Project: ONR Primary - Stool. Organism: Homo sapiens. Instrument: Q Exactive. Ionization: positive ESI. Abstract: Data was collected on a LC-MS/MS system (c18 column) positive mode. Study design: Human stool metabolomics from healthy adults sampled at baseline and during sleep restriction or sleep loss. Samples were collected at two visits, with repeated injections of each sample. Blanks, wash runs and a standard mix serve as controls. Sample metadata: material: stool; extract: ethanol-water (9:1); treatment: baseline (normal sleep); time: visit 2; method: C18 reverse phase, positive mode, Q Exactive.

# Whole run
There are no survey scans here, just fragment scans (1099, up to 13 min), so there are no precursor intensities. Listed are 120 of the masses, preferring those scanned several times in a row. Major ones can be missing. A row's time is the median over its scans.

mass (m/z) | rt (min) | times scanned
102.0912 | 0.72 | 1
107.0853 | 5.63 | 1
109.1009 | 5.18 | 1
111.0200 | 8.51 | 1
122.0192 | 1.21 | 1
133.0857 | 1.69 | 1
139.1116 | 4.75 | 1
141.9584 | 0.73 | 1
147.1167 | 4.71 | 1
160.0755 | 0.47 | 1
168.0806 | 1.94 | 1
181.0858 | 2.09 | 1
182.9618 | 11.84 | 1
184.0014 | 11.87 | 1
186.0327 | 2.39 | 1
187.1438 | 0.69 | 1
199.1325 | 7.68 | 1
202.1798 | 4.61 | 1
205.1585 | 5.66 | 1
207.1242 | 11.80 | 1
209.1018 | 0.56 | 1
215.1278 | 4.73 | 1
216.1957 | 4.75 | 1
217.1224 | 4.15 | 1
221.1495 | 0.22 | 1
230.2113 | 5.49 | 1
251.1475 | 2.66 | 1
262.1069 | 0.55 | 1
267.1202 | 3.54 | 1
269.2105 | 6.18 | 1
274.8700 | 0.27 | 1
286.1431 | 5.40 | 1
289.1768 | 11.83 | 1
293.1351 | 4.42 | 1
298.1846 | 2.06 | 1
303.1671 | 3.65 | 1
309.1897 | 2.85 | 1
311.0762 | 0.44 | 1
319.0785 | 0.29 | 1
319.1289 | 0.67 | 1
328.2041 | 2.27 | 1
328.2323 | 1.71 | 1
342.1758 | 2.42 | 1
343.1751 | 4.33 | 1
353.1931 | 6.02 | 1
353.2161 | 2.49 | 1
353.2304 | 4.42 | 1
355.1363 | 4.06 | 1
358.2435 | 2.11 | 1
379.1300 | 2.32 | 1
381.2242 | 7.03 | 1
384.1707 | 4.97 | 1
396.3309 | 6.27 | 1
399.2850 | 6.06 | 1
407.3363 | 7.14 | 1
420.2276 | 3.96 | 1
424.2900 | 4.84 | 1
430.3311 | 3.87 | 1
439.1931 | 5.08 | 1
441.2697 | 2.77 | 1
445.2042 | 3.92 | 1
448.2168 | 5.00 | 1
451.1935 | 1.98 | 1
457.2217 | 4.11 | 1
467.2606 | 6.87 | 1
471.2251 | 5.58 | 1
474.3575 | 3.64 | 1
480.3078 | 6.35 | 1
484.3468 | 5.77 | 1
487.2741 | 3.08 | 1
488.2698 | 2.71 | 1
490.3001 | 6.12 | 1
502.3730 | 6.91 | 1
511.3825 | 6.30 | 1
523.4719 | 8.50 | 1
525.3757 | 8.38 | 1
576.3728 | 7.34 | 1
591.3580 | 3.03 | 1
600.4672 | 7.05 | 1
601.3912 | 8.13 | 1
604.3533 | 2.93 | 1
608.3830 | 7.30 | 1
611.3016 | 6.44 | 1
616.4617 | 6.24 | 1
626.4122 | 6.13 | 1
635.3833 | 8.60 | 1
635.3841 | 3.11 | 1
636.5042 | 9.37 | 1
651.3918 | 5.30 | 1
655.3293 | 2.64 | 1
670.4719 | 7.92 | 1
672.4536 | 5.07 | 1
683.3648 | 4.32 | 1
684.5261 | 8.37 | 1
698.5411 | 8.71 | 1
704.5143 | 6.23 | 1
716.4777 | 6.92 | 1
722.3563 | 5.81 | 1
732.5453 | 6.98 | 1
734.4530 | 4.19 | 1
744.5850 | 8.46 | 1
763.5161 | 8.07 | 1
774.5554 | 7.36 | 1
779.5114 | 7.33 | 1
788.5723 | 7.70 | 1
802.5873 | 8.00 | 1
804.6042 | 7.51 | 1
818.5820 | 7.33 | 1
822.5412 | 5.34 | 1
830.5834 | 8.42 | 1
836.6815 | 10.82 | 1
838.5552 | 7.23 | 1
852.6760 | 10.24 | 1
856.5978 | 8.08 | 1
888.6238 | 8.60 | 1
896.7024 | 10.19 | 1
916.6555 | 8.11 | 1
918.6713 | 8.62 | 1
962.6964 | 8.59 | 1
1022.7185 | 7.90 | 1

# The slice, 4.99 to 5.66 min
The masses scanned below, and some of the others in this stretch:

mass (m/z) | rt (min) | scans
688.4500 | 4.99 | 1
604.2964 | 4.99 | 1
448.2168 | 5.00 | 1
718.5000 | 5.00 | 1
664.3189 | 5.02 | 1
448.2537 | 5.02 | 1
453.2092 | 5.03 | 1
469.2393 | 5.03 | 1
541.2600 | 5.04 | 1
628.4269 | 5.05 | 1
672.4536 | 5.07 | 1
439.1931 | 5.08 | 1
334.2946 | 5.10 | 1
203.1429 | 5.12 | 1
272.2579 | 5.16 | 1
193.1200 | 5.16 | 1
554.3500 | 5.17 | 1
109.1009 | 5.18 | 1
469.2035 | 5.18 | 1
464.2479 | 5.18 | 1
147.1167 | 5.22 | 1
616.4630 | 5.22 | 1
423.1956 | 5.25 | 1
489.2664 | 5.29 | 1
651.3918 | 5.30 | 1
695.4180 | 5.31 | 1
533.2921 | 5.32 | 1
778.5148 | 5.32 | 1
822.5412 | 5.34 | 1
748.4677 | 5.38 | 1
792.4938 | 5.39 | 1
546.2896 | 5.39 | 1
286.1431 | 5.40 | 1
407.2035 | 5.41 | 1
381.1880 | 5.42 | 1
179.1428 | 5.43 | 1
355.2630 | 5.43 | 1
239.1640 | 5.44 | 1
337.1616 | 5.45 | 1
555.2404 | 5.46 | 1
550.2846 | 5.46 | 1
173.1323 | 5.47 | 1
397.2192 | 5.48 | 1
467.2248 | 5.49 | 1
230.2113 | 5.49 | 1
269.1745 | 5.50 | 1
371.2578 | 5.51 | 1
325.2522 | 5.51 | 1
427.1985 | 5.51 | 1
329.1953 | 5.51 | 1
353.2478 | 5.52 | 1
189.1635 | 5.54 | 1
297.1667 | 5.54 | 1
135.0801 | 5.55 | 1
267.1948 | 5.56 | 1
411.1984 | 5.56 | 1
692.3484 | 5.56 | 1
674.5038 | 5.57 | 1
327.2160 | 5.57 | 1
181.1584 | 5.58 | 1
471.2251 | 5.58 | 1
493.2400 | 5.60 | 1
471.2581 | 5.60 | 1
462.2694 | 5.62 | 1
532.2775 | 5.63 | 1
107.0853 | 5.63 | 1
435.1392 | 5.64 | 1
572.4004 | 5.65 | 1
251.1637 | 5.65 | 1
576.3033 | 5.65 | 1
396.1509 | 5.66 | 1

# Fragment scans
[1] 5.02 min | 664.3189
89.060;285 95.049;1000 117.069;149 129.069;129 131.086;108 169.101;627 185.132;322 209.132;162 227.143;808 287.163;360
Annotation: Likely formula C30H46O15 ([M+NH4]+, ion C30H50NO15+). Estimated probability 0.87.
Peak formulas, by exact mass: 89.060 C4H9O2+ | 95.049 C6H7O+ | 117.069 C9H9+ | 129.069 C10H9+ | 131.086 C10H11+ | 169.101 C13H13+ | 185.132 C14H17+ | 209.132 C16H17+ | 227.143 C16H19O+ | 287.163 C18H23O3+

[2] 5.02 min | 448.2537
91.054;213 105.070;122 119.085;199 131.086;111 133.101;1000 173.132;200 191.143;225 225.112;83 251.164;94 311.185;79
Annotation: Likely formula C21H34O9 ([M+NH4]+, ion C21H38NO9+). Estimated probability 0.96.
Peak formulas, by exact mass: 91.054 C7H7+ | 105.070 C8H9+ | 119.085 C9H11+ | 131.086 C10H11+ | 173.132 C13H17+ | 191.143 C13H19O+ | 225.112 C12H17O4+ | 251.164 C15H23O3+ | 311.185 C17H27O5+

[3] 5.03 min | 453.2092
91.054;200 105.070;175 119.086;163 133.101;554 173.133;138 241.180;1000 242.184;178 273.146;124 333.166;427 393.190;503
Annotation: Appears at about the same time as scan 2, and the two masses fit one molecule, C21H34O9, as [M+NH4]+ there and [M+Na]+ here. So this ion is probably C21H34NaO9+.
Peak formulas, by exact mass: 91.054 C7H7+ | 105.070 C8H9+ | 119.086 C9H11+ | 173.133 C13H17+ | 241.180 C14H25O3+ | 273.146 C15H22NaO3+ | 333.166 C17H26NaO5+

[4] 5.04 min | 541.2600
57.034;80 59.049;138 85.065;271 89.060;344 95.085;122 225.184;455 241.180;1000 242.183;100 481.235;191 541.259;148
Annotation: Fragments with one fitting formula: 95.085 C7H11+, 89.060 C4H9O2+, 85.065 C5H9O+, 59.049 C3H7O+, 57.034 C3H5O+.

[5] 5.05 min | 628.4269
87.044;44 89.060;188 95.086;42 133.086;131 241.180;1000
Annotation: Likely formula C30H58O12 ([M+NH4]+, ion C30H62NO12+). Estimated probability 0.85.
Peak formulas, by exact mass: 87.044 C4H7O2+ | 89.060 C4H9O2+ | 95.086 C7H11+ | 241.180 C14H25O3+

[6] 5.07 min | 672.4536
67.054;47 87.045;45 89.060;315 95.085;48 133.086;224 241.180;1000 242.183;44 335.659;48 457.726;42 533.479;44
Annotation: Likely formula C32H62O13 ([M+NH4]+, ion C32H66NO13+). Estimated probability 0.84.
Peak formulas, by exact mass: 67.054 C5H7+ | 87.045 C4H7O2+ | 89.060 C4H9O2+ | 95.085 C7H11+ | 241.180 C14H25O3+

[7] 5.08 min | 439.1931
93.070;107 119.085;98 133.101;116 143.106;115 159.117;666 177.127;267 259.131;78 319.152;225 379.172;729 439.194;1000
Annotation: Likely formula C20H32O9 ([M+Na]+, ion C20H32NaO9+). Estimated probability 0.94. Class: Carboxylic acids and derivatives.
Peak formulas, by exact mass: 93.070 C7H9+ | 119.085 C9H11+ | 143.106 C8H15O2+ | 159.117 C12H15+ | 177.127 C12H17O+ | 259.131 C14H20NaO3+ | 319.152 C16H24NaO5+ | 379.172 C18H28NaO7+ | 439.194 precursor

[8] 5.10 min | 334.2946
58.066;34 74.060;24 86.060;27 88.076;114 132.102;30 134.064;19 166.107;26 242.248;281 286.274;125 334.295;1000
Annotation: The ion is C18H40NO4+. Estimated probability 0.99. Class: Organonitrogen compounds.
Peak formulas, by exact mass: 58.066 C3H8N+ | 74.060 C3H8NO+ | 86.060 C4H8NO+ | 88.076 C4H10NO+ | 132.102 C6H14NO2+ | 166.107 C6H16NO4+ | 242.248 C15H32NO+ | 286.274 C17H36NO2+ | 334.295 precursor

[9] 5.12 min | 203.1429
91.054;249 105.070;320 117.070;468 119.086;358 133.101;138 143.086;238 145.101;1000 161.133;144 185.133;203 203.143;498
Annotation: The ion is C14H19O+. Estimated probability 1.00.
Peak formulas, by exact mass: 91.054 C7H7+ | 105.070 C8H9+ | 117.070 C9H9+ | 119.086 C9H11+ | 143.086 C11H11+ | 145.101 C11H13+ | 161.133 C12H17+ | 185.133 C14H17+ | 203.143 precursor

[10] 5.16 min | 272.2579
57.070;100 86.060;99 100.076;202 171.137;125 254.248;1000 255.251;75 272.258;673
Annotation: The ion is C16H34NO2+. Possibly formed in the source. Estimated probability 1.00.
Peak formulas, by exact mass: 57.070 C4H9+ | 86.060 C4H8NO+ | 100.076 C5H10NO+ | 171.137 C10H19O2+ | 254.248 C16H32NO+ | 272.258 precursor

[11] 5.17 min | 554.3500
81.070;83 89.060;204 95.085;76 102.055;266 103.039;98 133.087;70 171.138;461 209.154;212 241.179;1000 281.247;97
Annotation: Fragments with one fitting formula: 171.138 C10H19O2+, 103.039 C4H7O3+, 102.055 C4H8NO2+, 95.085 C7H11+, 89.060 C4H9O2+, 81.070 C6H9+.

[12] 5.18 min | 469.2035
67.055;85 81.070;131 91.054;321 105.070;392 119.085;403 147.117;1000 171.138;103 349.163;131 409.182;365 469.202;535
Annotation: Likely formula C21H34O10 ([M+Na]+, ion C21H34NaO10+). Estimated probability 0.92. Class: Carboxylic acids and derivatives.
Peak formulas, by exact mass: 67.055 C5H7+ | 81.070 C6H9+ | 91.054 C7H7+ | 105.070 C8H9+ | 119.085 C9H11+ | 147.117 C11H15+ | 171.138 C10H19O2+ | 349.163 C17H26NaO6+ | 409.182 C19H30NaO8+ | 469.202 precursor

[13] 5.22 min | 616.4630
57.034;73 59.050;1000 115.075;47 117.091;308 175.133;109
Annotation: Likely PPG (10), CC(O)COC(C)COC(C)COC(C)COC(C)COC(C)COC(C)COC(C)COC(C)COC(C)CO (C30H62O11, [M+NH4]+). Estimated probability 0.81. Class: Organooxygen compounds.
Peak formulas, by exact mass: 57.034 C3H5O+ | 59.050 C3H7O+ | 115.075 C6H11O2+ | 117.091 C6H13O2+ | 175.133 C9H19O3+
Candidates for C30H62O11 [M+NH4]+, with the chance of each: PPG (10), CC(O)COC(C)COC(C)COC(C)COC(C)COC(C)COC(C)COC(C)COC(C)COC(C)CO 81% | CC(O)COC(C)COC(C)COC(C)COC(C)COCC(C)OCC(C)OCC(C)OCC(C)OCC(C)O 6% | something else 13%

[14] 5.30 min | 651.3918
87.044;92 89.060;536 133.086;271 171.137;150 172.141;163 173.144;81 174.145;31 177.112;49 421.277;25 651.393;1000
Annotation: Fragments with one fitting formula: 89.060 C4H9O2+, 87.044 C4H7O2+.

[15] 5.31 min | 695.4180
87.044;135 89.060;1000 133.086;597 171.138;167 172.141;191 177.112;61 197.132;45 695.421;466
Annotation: Fragments with one fitting formula: 171.138 C10H19O2+, 89.060 C4H9O2+, 87.044 C4H7O2+. Ranked ion formulas (unconfirmed): C34H63O14+, score 0.10.

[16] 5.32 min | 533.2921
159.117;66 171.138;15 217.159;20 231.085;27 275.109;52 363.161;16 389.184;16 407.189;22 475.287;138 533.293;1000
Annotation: Fragments with one fitting formula: 171.138 C10H19O2+, 159.117 C12H15+.

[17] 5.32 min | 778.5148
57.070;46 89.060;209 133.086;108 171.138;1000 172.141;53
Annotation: Likely CCCCCCCC(=O)OCCOCCOCCOCCOCCOCCOCCOCCOCCOCCOCCOCCOCCOCCO (C36H72O16, [M+NH4]+). Estimated probability 0.72.
Peak formulas, by exact mass: 57.070 C4H9+ (*CCCC) | 89.060 C4H9O2+ (*CCOCCO) | 171.138 C10H19O2+ (*CCOC(=O)CCCCCCC)
Candidates for C36H72O16 [M+NH4]+, with the chance of each: CCCCCCCC(=O)OCCOCCOCCOCCOCCOCCOCCOCCOCCOCCOCCOCCOCCOCCO 72% | CCCCC(CC)C(=O)OCCOCCOCCOCCOCCOCCOCCOCCOCCOCCOCCOCCOCCOCCO 4% | something else 24%

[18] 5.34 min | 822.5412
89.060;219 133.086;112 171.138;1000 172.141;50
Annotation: Likely CCCCCCCC(=O)OCCOCCOCCOCCOCCOCCOCCOCCOCCOCCOCCOCCOCCOCCOCCO (C38H76O17, [M+NH4]+). Estimated probability 0.73. Class: Fatty Acyls.
Peak formulas, by exact mass: 89.060 C4H9O2+ (*CCOCCO) | 171.138 C10H19O2+ (*CCOC(=O)CCCCCCC)
Candidates for C38H76O17 [M+NH4]+, with the chance of each: CCCCCCCC(=O)OCCOCCOCCOCCOCCOCCOCCOCCOCCOCCOCCOCCOCCOCCOCCO 73% | CCCCC(CC)C(=O)OCCOCCOCCOCCOCCOCCOCCOCCOCCOCCOCCOCCOCCOCCOCCO 4% | something else 23%

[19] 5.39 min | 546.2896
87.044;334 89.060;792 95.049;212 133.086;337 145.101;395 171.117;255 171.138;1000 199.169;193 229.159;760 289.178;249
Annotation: Ion formula probably C26H44NO11+. Estimated probability 0.57.
Peak formulas, by exact mass: 87.044 C4H7O2+ | 89.060 C4H9O2+ | 95.049 C6H7O+ | 145.101 C11H13+ | 171.117 C13H15+ | 171.138 C10H19O2+ | 199.169 C12H23O2+ | 229.159 C16H21O+

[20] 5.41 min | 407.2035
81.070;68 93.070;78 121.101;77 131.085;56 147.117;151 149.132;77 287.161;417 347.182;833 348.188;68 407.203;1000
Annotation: Likely formula C20H32O7 ([M+Na]+, ion C20H32NaO7+). Estimated probability 0.89.
Peak formulas, by exact mass: 81.070 C6H9+ | 93.070 C7H9+ | 121.101 C9H13+ | 131.085 C10H11+ | 147.117 C11H15+ | 149.132 C11H17+ | 287.161 C16H24NaO3+ | 347.182 C18H28NaO5+ | 407.203 precursor

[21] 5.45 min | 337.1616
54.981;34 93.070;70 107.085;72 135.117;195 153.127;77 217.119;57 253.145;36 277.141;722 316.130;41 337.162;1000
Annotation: Likely formula C16H26O6 ([M+Na]+, ion C16H26NaO6+). Estimated probability 0.72.
Peak formulas, by exact mass: 93.070 C7H9+ | 107.085 C8H11+ | 135.117 C10H15+ | 153.127 C10H17O+ | 217.119 C12H18NaO2+ | 277.141 C14H22NaO4+ | 337.162 precursor
Candidates for C16H26O6 [M+Na]+, with the chance of each: CC(=O)OCC(C)C1CC(OC(C)=O)C(C)C1COC(C)=O 24% | CC(=O)OCC1(C)CCCC(OC(C)=O)C1(C)COC(C)=O 11% | CC(=O)OC1CC(C)(C(C)C)CC(OC(C)=O)C1OC(C)=O 8% | CC(=O)OCC(OC(C)=O)C(C)(C)C(C=C(C)C)OC(C)=O 8% | something else 49%

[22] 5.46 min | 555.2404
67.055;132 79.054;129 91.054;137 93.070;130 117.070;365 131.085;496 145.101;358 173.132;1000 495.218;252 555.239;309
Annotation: Likely formula C25H40O12 ([M+Na]+, ion C25H40NaO12+). This ion alone may not settle the call. Estimated probability 0.73.
Peak formulas, by exact mass: 67.055 C5H7+ | 79.054 C6H7+ | 91.054 C7H7+ | 93.070 C7H9+ | 117.070 C9H9+ | 131.085 C10H11+ | 145.101 C11H13+ | 173.132 C13H17+ | 555.239 precursor

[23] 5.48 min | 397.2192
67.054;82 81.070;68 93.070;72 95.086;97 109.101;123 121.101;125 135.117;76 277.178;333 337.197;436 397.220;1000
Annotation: Ion formula probably C19H34NaO7+. Estimated probability 0.86.
Peak formulas, by exact mass: 67.054 C5H7+ | 81.070 C6H9+ | 93.070 C7H9+ | 95.086 C7H11+ | 109.101 C8H13+ | 121.101 C9H13+ | 135.117 C10H15+ | 277.178 C15H26NaO3+ | 337.197 C17H30NaO5+ | 397.220 precursor

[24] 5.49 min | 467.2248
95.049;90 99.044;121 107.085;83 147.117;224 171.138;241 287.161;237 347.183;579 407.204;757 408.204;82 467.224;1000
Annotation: Likely formula C22H36O9 ([M+Na]+, ion C22H36NaO9+). Estimated probability 0.83.
Peak formulas, by exact mass: 95.049 C6H7O+ | 99.044 C5H7O2+ | 107.085 C8H11+ | 147.117 C11H15+ | 171.138 C10H19O2+ | 287.161 C16H24NaO3+ | 347.183 C18H28NaO5+ | 407.204 C20H32NaO7+ | 467.224 precursor

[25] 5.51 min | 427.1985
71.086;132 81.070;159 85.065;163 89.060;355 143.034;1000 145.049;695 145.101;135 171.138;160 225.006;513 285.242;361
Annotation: Likely formula C18H34O9S ([M+H]+, ion C18H35O9S+). Estimated probability 0.90. Class: Fatty Acyls.
Peak formulas, by exact mass: 71.086 C5H11+ | 81.070 C6H9+ | 85.065 C5H9O+ | 89.060 C4H9O2+ | 143.034 C6H7O4+ | 145.049 C6H9O4+ | 145.101 C11H13+ | 171.138 C10H19O2+ | 225.006 C6H9O7S+ | 285.242 C17H33O3+
Candidates for C18H34O9S [M+H]+, with the chance of each: CCCCCCCCCCOCCOCCOC(=O)CC(C(=O)O)S(=O)(=O)O (in silico) 9% | CCCCCCCCCCOCCOCCOC(=O)C(CC(=O)O)S(=O)(=O)O (in silico) 7% | something else 84%

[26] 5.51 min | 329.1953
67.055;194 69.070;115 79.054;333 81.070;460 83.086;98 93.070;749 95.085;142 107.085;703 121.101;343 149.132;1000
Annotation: Likely formula C17H28O6 ([M+H]+, ion C17H29O6+). Estimated probability 0.87. Class: Carboxylic acids and derivatives.
Peak formulas, by exact mass: 67.055 C5H7+ | 69.070 C5H9+ | 79.054 C6H7+ | 81.070 C6H9+ | 83.086 C6H11+ | 93.070 C7H9+ | 95.085 C7H11+ | 107.085 C8H11+ | 121.101 C9H13+ | 149.132 C11H17+

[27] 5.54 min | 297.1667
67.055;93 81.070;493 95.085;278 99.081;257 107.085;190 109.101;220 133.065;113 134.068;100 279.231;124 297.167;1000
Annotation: Ion formula probably C14H26NaO5+. This spectrum alone may not be enough to confirm it. Estimated probability 0.60.
Peak formulas, by exact mass: 67.055 C5H7+ | 81.070 C6H9+ | 95.085 C7H11+ | 99.081 C6H11O+ | 107.085 C8H11+ | 109.101 C8H13+ | 133.065 C9H9O+ | 297.167 precursor

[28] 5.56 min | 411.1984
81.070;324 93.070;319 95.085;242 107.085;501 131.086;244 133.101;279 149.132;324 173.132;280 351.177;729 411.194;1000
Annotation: Mass differences fit C2H4O2 to 351.177. Fragments with one fitting formula: 173.132 C13H17+, 149.132 C11H17+, 107.085 C8H11+, 95.085 C7H11+, 93.070 C7H9+, 81.070 C6H9+. Ranked ion formulas (unconfirmed): C19H32NaO8+, score 0.23.

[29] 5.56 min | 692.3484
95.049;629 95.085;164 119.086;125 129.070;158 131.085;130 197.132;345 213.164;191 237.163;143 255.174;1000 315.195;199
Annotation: Ranked ion formulas (unconfirmed): C32H54NO15+, score 0.75. Top candidate: [M+NH4]+ of C32H50O15. Under C32H54NO15+: fragment formulas: 315.195 C20H27O3+, 255.174 C18H23O+, 237.163 C18H21+, 213.164 C16H21+, 197.132 C15H17+, 131.085 C10H11+, 129.070 C10H9+, 119.086 C9H11+, 95.085 C7H11+, 95.049 C6H7O+.

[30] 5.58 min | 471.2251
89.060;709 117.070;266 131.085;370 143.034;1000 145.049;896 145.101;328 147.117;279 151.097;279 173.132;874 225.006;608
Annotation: Likely formula C20H38O10S ([M+H]+, ion C20H39O10S+). Estimated probability 0.89.
Peak formulas, by exact mass: 89.060 C4H9O2+ | 117.070 C9H9+ | 131.085 C10H11+ | 143.034 C6H7O4+ | 145.049 C6H9O4+ | 145.101 C11H13+ | 147.117 C11H15+ | 151.097 C6H15O4+ | 173.132 C13H17+ | 225.006 C6H9O7S+

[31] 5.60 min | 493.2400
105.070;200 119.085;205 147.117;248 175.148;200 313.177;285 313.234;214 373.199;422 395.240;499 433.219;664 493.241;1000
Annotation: Likely formula C24H38O9 ([M+Na]+, ion C24H38NaO9+). Estimated probability 0.83.
Peak formulas, by exact mass: 105.070 C8H9+ | 119.085 C9H11+ | 147.117 C11H15+ | 175.148 C13H19+ | 313.177 C18H26NaO3+ | 313.234 C16H34NaO4+ | 373.199 C20H30NaO5+ | 395.240 C20H36NaO6+ | 433.219 C22H34NaO7+ | 493.241 precursor

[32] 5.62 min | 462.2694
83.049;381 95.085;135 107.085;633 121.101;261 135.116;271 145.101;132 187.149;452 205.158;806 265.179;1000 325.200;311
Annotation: Likely formula C22H36O9 ([M+NH4]+, ion C22H40NO9+). Estimated probability 0.95.
Peak formulas, by exact mass: 83.049 C5H7O+ | 95.085 C7H11+ | 107.085 C8H11+ | 121.101 C9H13+ | 135.116 C10H15+ | 145.101 C11H13+ | 187.149 C14H19+ | 205.158 C14H21O+ | 265.179 C16H25O3+ | 325.200 C18H29O5+

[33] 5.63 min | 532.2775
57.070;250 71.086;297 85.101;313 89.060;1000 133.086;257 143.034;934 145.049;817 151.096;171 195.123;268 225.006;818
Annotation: Likely formula C22H42O11S ([M+NH4]+, ion C22H46NO11S+). Estimated probability 0.94. Class: Fatty Acyls.
Peak formulas, by exact mass: 57.070 C4H9+ | 71.086 C5H11+ | 85.101 C6H13+ | 89.060 C4H9O2+ | 143.034 C6H7O4+ | 145.049 C6H9O4+ | 151.096 C6H15O4+ | 195.123 C8H19O5+ | 225.006 C6H9O7S+

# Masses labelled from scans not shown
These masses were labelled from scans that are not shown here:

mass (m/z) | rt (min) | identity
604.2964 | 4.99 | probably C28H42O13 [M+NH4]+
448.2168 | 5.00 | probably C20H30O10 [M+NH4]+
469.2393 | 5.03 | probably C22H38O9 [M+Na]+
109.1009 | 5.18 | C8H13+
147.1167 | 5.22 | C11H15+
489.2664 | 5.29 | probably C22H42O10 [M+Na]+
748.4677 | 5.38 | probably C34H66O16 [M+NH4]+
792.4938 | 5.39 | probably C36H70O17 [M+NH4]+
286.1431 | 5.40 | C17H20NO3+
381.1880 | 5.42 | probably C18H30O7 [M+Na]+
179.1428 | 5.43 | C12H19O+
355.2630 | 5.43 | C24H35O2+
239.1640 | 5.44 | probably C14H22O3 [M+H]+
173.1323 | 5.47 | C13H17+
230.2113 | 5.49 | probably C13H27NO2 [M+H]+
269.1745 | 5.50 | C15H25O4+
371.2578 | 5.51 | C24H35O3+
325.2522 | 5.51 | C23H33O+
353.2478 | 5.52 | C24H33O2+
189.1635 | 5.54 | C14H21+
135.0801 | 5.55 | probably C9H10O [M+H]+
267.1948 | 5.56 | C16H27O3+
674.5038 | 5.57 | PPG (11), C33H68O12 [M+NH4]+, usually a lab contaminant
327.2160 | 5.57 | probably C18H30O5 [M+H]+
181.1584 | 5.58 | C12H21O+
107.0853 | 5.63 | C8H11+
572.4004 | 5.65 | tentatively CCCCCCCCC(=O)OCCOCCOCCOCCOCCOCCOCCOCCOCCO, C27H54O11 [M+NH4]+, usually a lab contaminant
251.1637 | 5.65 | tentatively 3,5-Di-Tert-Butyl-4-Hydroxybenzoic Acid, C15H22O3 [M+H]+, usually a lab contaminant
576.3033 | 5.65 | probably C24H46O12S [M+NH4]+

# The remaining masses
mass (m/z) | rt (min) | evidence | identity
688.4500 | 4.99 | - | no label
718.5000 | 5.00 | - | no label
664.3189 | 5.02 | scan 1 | probably C30H46O15 [M+NH4]+
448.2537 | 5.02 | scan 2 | probably C21H34O9 [M+NH4]+
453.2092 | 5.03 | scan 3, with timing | probably [M+Na]+ of the molecule that gives 448.2537 (C21H34O9)
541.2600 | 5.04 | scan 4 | no label
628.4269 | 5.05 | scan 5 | probably C30H58O12 [M+NH4]+
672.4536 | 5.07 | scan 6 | probably C32H62O13 [M+NH4]+
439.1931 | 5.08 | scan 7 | probably C20H32O9 [M+Na]+
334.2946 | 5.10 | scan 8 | C18H40NO4+
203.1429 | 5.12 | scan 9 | C14H19O+
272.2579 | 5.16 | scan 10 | C16H34NO2+
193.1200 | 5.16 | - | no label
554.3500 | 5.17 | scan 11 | no label
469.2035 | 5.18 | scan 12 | probably C21H34O10 [M+Na]+
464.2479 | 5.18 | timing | probably [M+NH4]+ of the molecule that gives 469.2035 (C21H34O10)
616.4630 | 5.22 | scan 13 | likely PPG (10), C30H62O11 [M+NH4]+, usually a lab contaminant
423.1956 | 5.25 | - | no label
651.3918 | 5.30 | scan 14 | no label
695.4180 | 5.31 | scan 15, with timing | probably [M+H-2H2O]+ of the molecule that gives 748.4677 (C34H66O16)
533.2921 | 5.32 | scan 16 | no label
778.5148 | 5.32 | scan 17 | likely CCCCCCCC(=O)OCCOCCOCCOCCOCCOCCOCCOCCOCCOCCOCCOCCOCCOCCO, C36H72O16 [M+NH4]+, usually a lab contaminant
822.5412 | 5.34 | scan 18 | likely CCCCCCCC(=O)OCCOCCOCCOCCOCCOCCOCCOCCOCCOCCOCCOCCOCCOCCOCCO, C38H76O17 [M+NH4]+, usually a lab contaminant
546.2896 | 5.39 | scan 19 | tentatively C26H44NO11+
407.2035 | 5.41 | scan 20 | probably C20H32O7 [M+Na]+
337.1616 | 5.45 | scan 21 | probably C16H26O6 [M+Na]+
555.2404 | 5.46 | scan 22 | probably C25H40O12 [M+Na]+
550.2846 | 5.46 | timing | probably [M+NH4]+ of the molecule that gives 555.2404 (C25H40O12)
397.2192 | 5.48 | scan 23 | tentatively C19H34NaO7+
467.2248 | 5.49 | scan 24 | probably C22H36O9 [M+Na]+
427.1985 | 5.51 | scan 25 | probably C18H34O9S [M+H]+
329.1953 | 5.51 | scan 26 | probably C17H28O6 [M+H]+
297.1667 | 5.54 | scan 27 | tentatively C14H26NaO5+
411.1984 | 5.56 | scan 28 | no label
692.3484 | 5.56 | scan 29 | no label
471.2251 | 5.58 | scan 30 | probably C20H38O10S [M+H]+
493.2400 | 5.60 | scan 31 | probably C24H38O9 [M+Na]+
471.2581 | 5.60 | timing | probably [M+H]+ of the molecule that gives 493.2400 (C24H38O9)
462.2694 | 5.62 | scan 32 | probably C22H36O9 [M+NH4]+
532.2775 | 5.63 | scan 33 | probably C22H42O11S [M+NH4]+
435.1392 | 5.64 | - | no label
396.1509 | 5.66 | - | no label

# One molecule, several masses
- At 5.02 min, 2 masses probably come from one molecule, C21H34O9: 448.2537 [M+NH4]+ and 453.2092 [M+Na]+.
- At 5.18 min, 2 masses probably come from one molecule, C21H34O10: 469.2035 [M+Na]+ and 464.2479 [M+NH4]+.
- At 5.38 min, 2 masses probably come from one molecule, C34H66O16: 748.4677 [M+NH4]+ and 695.4180 [M+H-2H2O]+.
- At 5.46 min, 2 masses probably come from one molecule, C25H40O12: 555.2404 [M+Na]+ and 550.2846 [M+NH4]+.
- At 5.60 min, 2 masses probably come from one molecule, C24H38O9: 493.2400 [M+Na]+ and 471.2581 [M+H]+.